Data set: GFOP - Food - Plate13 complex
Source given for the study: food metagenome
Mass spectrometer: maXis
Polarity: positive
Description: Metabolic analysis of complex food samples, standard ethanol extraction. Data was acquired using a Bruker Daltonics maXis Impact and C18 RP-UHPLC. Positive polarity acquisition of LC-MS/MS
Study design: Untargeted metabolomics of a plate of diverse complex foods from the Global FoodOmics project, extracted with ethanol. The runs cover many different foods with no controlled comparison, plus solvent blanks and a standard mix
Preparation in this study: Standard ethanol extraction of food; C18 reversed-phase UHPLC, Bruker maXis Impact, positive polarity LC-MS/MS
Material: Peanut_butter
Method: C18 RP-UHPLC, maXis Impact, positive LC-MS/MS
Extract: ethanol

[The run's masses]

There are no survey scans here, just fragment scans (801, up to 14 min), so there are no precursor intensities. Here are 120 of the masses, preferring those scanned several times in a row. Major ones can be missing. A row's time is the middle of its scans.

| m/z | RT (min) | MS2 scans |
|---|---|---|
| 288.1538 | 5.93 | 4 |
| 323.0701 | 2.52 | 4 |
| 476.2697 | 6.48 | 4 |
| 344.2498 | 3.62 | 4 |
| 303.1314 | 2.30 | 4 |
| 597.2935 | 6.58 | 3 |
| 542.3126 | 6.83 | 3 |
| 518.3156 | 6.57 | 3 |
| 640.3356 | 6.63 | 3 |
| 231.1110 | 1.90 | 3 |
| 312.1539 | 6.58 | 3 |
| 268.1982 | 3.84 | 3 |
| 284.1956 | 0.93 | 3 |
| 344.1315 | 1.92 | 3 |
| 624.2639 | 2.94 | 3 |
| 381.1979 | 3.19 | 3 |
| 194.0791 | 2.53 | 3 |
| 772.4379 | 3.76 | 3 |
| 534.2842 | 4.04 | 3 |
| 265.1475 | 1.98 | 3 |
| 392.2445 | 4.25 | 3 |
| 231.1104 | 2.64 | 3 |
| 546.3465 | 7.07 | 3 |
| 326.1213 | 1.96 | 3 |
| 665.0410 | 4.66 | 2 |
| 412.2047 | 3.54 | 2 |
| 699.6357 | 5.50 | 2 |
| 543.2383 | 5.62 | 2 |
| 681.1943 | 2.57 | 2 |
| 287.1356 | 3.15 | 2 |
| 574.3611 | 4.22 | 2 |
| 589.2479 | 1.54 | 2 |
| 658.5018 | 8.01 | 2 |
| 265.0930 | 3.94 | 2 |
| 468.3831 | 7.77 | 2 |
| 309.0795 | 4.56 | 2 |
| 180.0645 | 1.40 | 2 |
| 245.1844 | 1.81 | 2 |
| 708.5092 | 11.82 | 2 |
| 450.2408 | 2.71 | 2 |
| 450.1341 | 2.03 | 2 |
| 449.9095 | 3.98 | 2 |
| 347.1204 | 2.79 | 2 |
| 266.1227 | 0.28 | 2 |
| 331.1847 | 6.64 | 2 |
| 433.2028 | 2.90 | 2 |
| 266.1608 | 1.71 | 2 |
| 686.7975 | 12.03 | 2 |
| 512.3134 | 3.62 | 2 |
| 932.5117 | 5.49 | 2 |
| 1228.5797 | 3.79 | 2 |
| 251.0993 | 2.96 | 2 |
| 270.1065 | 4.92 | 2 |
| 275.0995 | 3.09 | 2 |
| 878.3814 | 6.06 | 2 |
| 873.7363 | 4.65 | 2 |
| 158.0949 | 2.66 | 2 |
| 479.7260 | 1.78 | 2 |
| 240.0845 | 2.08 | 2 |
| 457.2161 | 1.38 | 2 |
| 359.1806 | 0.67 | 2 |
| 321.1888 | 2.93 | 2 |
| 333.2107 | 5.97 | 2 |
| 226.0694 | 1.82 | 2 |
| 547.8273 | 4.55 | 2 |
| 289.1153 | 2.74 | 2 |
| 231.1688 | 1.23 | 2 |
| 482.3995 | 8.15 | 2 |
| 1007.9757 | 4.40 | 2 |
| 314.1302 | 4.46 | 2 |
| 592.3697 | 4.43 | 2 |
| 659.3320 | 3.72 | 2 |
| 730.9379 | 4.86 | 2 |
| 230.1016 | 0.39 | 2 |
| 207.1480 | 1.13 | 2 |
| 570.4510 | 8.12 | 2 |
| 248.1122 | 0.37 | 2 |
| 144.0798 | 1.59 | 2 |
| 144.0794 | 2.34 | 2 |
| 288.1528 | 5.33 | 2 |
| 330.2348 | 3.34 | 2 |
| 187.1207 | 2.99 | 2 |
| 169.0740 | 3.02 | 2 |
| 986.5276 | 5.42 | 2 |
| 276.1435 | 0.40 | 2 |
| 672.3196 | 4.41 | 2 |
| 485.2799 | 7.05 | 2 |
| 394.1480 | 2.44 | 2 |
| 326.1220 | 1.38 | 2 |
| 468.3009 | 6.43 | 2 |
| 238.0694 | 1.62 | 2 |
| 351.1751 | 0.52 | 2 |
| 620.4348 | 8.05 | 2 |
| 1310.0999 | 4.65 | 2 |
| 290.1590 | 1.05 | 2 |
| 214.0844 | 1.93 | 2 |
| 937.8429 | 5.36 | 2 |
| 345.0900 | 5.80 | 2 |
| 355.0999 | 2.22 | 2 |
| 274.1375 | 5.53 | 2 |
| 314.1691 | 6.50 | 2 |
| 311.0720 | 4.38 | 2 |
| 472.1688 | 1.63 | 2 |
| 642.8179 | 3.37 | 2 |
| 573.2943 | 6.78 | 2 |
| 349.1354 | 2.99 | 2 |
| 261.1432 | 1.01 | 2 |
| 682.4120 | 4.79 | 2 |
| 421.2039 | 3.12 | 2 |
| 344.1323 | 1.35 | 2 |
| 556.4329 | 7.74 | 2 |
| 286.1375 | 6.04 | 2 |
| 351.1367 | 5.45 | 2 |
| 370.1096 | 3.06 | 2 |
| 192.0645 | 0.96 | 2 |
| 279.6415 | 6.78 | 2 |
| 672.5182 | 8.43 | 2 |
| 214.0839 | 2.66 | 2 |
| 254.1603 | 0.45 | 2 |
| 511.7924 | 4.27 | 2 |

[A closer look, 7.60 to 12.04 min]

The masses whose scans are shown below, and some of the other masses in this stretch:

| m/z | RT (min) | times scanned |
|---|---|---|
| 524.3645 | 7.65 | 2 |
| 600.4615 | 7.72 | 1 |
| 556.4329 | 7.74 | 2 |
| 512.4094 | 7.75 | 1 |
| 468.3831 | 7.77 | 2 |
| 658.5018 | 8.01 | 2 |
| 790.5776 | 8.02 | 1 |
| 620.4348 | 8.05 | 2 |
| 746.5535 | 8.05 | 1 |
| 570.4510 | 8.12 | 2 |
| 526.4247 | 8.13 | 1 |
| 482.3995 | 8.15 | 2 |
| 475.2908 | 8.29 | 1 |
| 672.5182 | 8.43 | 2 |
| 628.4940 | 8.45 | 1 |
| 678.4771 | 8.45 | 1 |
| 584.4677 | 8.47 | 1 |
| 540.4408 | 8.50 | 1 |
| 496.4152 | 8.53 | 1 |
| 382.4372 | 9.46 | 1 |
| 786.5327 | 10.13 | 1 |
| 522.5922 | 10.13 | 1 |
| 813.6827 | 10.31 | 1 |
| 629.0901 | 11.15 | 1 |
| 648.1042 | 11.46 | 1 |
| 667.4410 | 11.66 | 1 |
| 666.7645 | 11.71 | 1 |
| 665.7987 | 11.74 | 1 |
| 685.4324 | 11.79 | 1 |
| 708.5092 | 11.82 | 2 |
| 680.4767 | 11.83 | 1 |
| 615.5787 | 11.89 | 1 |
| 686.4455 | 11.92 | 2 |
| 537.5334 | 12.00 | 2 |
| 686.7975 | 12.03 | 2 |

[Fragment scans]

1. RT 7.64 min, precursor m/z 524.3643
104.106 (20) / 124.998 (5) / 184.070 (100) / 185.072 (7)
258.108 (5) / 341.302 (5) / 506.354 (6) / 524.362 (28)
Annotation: The ion is C26H55NO7P+. Estimated probability 1.00. Likely class: Glycerophospholipids.
Assigned peaks:
  104.106 C5H14NO+
  124.998 C2H6O4P+
  341.302 C21H41O3+
  506.354 C26H53NO6P+ (loss of H2O)

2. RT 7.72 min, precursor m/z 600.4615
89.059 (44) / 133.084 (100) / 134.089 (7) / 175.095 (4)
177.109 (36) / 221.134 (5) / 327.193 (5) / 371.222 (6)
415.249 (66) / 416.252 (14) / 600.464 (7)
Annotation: Likely Polidocanol, CCCCCCCCCCCCOCCOCCOCCOCCOCCOCCOCCOCCOCCO or a close isomer (C30H62O10, [M+NH4]+). Estimated probability 0.73. Likely class: Organooxygen compounds.
Assigned peaks:
  89.059 C4H9O2+
  133.084 C6H13O3+
  175.095 C8H15O4+
  177.109 C8H17O4+
  371.222 C16H35O9+
  415.249 C18H39O10+
  600.464 precursor

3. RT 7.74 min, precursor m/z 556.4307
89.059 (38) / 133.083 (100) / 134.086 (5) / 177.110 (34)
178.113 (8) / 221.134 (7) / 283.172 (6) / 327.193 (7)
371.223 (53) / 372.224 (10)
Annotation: Likely Octaethylene glycol monododecyl ether, CCCCCCCCCCCCOCCOCCOCCOCCOCCOCCOCCOCCO or a close isomer (C28H58O9, [M+NH4]+). Estimated probability 0.71. Likely class: Organooxygen compounds.
Assigned peaks:
  89.059 C4H9O2+
  133.083 C6H13O3+
  177.110 C8H17O4+
  283.172 C12H27O7+
  371.223 C16H35O9+

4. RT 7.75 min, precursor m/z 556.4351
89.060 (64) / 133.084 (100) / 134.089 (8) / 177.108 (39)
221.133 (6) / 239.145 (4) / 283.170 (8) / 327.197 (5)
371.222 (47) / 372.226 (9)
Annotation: Likely Octaethylene glycol monododecyl ether, CCCCCCCCCCCCOCCOCCOCCOCCOCCOCCOCCOCCO or a close isomer (C28H58O9, [M+NH4]+). Estimated probability 0.74. Likely class: Organooxygen compounds.
Assigned peaks:
  89.060 C4H9O2+
  133.084 C6H13O3+
  221.133 C17H17+
  239.145 C10H23O6+
  327.197 C14H31O8+
  371.222 C16H35O9+

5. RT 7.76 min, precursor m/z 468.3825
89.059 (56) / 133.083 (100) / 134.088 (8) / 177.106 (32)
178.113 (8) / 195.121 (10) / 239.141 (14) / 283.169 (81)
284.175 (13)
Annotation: The ion is C24H54NO7+. A better scan would help confirm this. Some main peaks are unassigned, so the spectrum may be mixed.

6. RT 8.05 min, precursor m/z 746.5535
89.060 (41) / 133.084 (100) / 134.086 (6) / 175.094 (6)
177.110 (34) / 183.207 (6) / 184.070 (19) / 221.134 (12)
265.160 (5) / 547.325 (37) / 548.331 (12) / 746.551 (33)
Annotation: Ion C37H80NO13+, likely [M+NH4]+ of C37H76O13; structure open. Estimated probability 0.75. Likely class: Organooxygen compounds.
Chance of each structure for C37H76O13 [M+NH4]+:
  0.09 CCCCCCCCCCCCCOCCOCCOCCOCCOCCOCCOCCOCCOCCOCCOCCOCCO
  0.06 CCCCCCCCCCCC(C)OCCOCCOCCOCCOCCOCCOCCOCCOCCOCCOCCOCCO (in silico)
  0.85 not listed
Assigned peaks:
  89.060 C4H9O2+
  133.084 C6H13O3+
  175.094 C8H15O4+
  177.110 C8H17O4+
  265.160 C19H21O+
  547.325 C24H51O13+
  746.551 precursor

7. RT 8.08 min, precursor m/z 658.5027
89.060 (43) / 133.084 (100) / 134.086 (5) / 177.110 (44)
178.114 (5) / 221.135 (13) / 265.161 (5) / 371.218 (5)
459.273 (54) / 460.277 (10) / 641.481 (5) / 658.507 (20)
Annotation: Ion C33H72NO11+, likely [M+NH4]+ of C33H68O11; structure open. Estimated probability 0.75. Likely class: Organooxygen compounds.
Chance of each structure for C33H68O11 [M+NH4]+:
  0.18 CCCCCCCCCCCC(C)OCCOCCOCCOCCOCCOCCOCCOCCOCCOCCO
  0.11 C13-Alcohol-10-ethoxylate, CCCCCCCCCCCCCOCCOCCOCCOCCOCCOCCOCCOCCOCCOCCO
  0.71 not listed
Assigned peaks:
  89.060 C4H9O2+
  133.084 C6H13O3+
  177.110 C8H17O4+
  221.135 C10H21O5+
  265.161 C12H25O6+
  459.273 C20H43O11+
  641.481 C33H69O11+ (loss of NH3)
  658.507 precursor

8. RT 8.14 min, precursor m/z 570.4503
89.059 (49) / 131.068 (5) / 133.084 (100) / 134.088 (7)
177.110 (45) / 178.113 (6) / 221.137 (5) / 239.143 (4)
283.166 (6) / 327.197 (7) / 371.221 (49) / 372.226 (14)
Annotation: Ion C29H64NO9+, likely [M+NH4]+ of C29H60O9; structure open. Estimated probability 0.94. Likely class: Organooxygen compounds.
Chance of each structure for C29H60O9 [M+NH4]+:
  0.26 CCCCCCCCCCCC(C)OCCOCCOCCOCCOCCOCCOCCOCCO
  0.14 CCCCCCCCCCCCCOCCOCCOCCOCCOCCOCCOCCOCCO
  0.04 CCCCCCCCCCC(CC)OCCOCCOCCOCCOCCOCCOCCOCCO (in silico)
  0.03 CCCCCCC(CCCCCC)OCCOCCOCCOCCOCCOCCOCCOCCO (in silico)
  0.53 not listed
Assigned peaks:
  89.059 C4H9O2+
  131.068 C6H11O3+
  133.084 C6H13O3+
  177.110 C8H17O4+
  221.137 C10H21O5+
  239.143 C17H19O+
  327.197 C14H31O8+
  371.221 C16H35O9+

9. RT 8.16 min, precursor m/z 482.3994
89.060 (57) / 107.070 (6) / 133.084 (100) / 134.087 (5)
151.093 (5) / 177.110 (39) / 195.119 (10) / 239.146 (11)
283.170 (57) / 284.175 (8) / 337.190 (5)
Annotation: Ion C25H56NO7+, likely [M+NH4]+ of C25H52O7; structure open. Estimated probability 0.81.
Chance of each structure for C25H52O7 [M+NH4]+:
  0.13 CCCCCCCCCCCCCOCCOCCOCCOCCOCCOCCO
  0.07 CCCCCCCCCCCC(C)OCCOCCOCCOCCOCCOCCO (in silico)
  0.80 not listed
Assigned peaks:
  107.070 C4H11O3+
  239.146 C10H23O6+

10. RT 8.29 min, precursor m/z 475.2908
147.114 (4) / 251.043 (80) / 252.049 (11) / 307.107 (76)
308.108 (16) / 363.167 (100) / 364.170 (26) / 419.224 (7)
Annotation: [M+H]+ of C28H43O4P; best candidate, uncertain: bis(2,4-ditert-butylphenyl) hydrogen phosphate, CC(C)(C)c1ccc(OP(=O)(O)Oc2ccc(C(C)(C)C)cc2C(C)(C)C)c(C(C)(C)C)c1. Estimated probability 0.58. Likely class: Organic phosphoric acids and derivatives.
Chance of each structure for C28H43O4P [M+H]+:
  0.58 bis(2,4-ditert-butylphenyl) hydrogen phosphate, CC(C)(C)c1ccc(OP(=O)(O)Oc2ccc(C(C)(C)C)cc2C(C)(C)C)c(C(C)(C)C)c1
  0.42 not listed
Assigned peaks:
  251.043 C12H12O4P+
  307.107 C16H20O4P+
  363.167 C20H28O4P+

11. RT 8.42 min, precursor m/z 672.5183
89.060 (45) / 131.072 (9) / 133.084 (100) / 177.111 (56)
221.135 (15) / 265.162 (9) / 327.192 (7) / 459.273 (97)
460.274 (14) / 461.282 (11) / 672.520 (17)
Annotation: Ion C34H74NO11+, likely [M+NH4]+ of C34H70O11; structure open. Estimated probability 0.89. Likely class: Organooxygen compounds.
Chance of each structure for C34H70O11 [M+NH4]+:
  0.28 CCCCCCCCCCCCCCOCCOCCOCCOCCOCCOCCOCCOCCOCCOCCO
  0.05 CCCCCCCCCCCCC(C)OCCOCCOCCOCCOCCOCCOCCOCCOCCOCCO (in silico)
  0.67 not listed
Assigned peaks:
  89.060 C4H9O2+
  133.084 C6H13O3+
  177.111 C8H17O4+
  221.135 C10H21O5+
  265.162 C12H25O6+
  327.192 C21H27O3+
  459.273 C20H43O11+
  460.274 C19H42NO11+
  672.520 precursor

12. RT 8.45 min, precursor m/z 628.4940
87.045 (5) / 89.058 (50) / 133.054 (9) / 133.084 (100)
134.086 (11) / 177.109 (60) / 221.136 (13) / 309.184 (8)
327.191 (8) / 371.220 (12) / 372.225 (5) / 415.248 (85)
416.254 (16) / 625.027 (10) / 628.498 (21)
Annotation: Ion C32H70NO10+, likely [M+NH4]+ of C32H66O10; structure open. Estimated probability 0.76. Likely class: Organooxygen compounds.
Chance of each structure for C32H66O10 [M+NH4]+:
  0.29 CCCCCCCCCCCCCCOCCOCCOCCOCCOCCOCCOCCOCCOCCO
  0.04 CCCCCCCCCCCCC(C)OCCOCCOCCOCCOCCOCCOCCOCCOCCO (in silico)
  0.67 not listed
Assigned peaks:
  87.045 C4H7O2+
  89.058 C4H9O2+
  133.084 C6H13O3+
  221.136 C10H21O5+
  415.248 C18H39O10+
  628.498 precursor

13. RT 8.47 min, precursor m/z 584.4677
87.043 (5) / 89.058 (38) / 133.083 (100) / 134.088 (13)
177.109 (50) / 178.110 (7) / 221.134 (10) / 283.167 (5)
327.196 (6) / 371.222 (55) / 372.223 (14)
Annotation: By mass alone: 89.058 C4H9O2+, 87.043 C4H7O2+. Often a marker: 89.058 (polyethylene glycol unit); isomers are possible.

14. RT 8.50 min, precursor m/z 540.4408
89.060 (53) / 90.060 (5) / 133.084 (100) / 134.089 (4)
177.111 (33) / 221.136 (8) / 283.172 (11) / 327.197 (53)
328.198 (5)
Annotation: Tentatively CCCCCCCCCCCCCCOCCOCCOCCOCCOCCOCCOCCO or a related isomer (C28H58O8, [M+NH4]+). Estimated probability 0.59. Likely class: Organooxygen compounds.
Assigned peaks:
  283.172 C12H27O7+
  327.197 C14H31O8+

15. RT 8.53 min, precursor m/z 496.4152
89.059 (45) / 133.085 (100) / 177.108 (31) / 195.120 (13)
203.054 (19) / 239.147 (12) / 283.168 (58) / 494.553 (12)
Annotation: Ion C26H58NO7+, likely [M+NH4]+ of C26H54O7; structure open. Estimated probability 0.90. Likely class: Organooxygen compounds.
Assigned peaks:
  195.120 C8H19O5+
  239.147 C10H23O6+

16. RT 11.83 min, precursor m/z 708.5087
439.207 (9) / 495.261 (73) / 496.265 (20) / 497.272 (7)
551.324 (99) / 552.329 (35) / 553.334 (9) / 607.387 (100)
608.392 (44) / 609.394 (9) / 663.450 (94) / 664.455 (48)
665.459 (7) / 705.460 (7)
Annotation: Tentative formulas, best first: C37H75NO9P+ 0.10. Neutral losses: C2H7N to 663.450.

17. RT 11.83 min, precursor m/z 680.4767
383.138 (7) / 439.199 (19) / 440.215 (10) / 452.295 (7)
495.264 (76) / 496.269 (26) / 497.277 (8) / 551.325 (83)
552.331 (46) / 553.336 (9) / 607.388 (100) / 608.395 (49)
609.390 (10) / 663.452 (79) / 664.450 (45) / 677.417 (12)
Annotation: Tentative composition C42H67NO4P+. Estimated probability 0.86. Likely class: Organic phosphoric acids and derivatives.
Assigned peaks:
  383.138 C22H24O4P+
  439.199 C26H32O4P+
  452.295 C25H43NO4P+
  495.264 C30H40O4P+
  497.277 C30H42O4P+
  551.325 C34H48O4P+
  607.388 C38H56O4P+ (loss of C4H11N)
  663.452 C42H64O4P+ (loss of NH3)
  664.450 C41H63NO4P+ (loss of CH4)

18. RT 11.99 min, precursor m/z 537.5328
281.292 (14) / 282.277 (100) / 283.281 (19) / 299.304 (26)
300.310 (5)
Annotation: Tentatively N-[2-(hexadecanoylamino)ethyl]hexadecanamide, CCCCCCCCCCCCCCCC(=O)NCCNC(=O)CCCCCCCCCCCCCCC or a related isomer (C34H68N2O2, [M+H]+). Estimated probability 0.68. Likely class: Fatty Acyls.
Assigned peaks:
  281.292 C18H37N2+
  282.277 C18H36NO+
  299.304 C18H39N2O+

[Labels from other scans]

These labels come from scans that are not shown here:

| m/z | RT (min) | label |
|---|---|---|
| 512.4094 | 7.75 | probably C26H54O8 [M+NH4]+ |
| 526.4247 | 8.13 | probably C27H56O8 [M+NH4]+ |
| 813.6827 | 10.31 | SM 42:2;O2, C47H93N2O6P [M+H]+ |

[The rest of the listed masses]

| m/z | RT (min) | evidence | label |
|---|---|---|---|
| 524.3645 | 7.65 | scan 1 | C26H55NO7P+ |
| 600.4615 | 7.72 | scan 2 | likely Polidocanol or an isomer, C30H62O10 [M+NH4]+, usually a lab contaminant |
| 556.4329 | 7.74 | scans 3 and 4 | likely Octaethylene glycol monododecyl ether or an isomer, C28H58O9 [M+NH4]+, usually a lab contaminant |
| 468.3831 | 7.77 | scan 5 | probably C24H54NO7+ (the spectrum may be mixed) |
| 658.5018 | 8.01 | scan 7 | probably C33H68O11 [M+NH4]+ |
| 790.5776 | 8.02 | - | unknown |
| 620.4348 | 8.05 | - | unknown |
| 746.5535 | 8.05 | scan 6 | probably C37H76O13 [M+NH4]+ |
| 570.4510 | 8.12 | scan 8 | probably C29H60O9 [M+NH4]+ |
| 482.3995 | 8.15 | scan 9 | probably C25H52O7 [M+NH4]+ |
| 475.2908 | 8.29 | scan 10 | tentatively bis(2,4-ditert-butylphenyl) hydrogen phosphate, C28H43O4P [M+H]+, usually a lab contaminant |
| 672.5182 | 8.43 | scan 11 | probably C34H70O11 [M+NH4]+, in a PEG-type series, so probably a contaminant |
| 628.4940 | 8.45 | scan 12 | probably C32H66O10 [M+NH4]+, in a PEG-type series, so probably a contaminant |
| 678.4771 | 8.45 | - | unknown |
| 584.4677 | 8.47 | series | probably a PEG-type polymer or detergent, in a series 44.026 Da apart in neutral mass |
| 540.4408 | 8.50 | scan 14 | tentatively CCCCCCCCCCCCCCOCCOCCOCCOCCOCCOCCOCCO or an isomer, C28H58O8 [M+NH4]+, usually a lab contaminant |
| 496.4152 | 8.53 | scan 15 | probably C26H54O7 [M+NH4]+, in a PEG-type series, so probably a contaminant |
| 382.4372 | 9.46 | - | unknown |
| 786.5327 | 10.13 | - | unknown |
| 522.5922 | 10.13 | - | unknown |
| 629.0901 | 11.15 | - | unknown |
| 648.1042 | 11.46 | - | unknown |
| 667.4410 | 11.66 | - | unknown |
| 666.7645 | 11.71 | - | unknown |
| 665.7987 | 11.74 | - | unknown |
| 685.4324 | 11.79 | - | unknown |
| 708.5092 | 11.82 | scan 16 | unknown |
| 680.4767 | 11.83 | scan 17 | tentatively C42H67NO4P+ |
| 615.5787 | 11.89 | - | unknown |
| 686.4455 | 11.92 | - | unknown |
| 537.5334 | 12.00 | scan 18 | tentatively N-[2-(hexadecanoylamino)ethyl]hexadecanamide or an isomer, C34H68N2O2 [M+H]+, usually a lab contaminant |
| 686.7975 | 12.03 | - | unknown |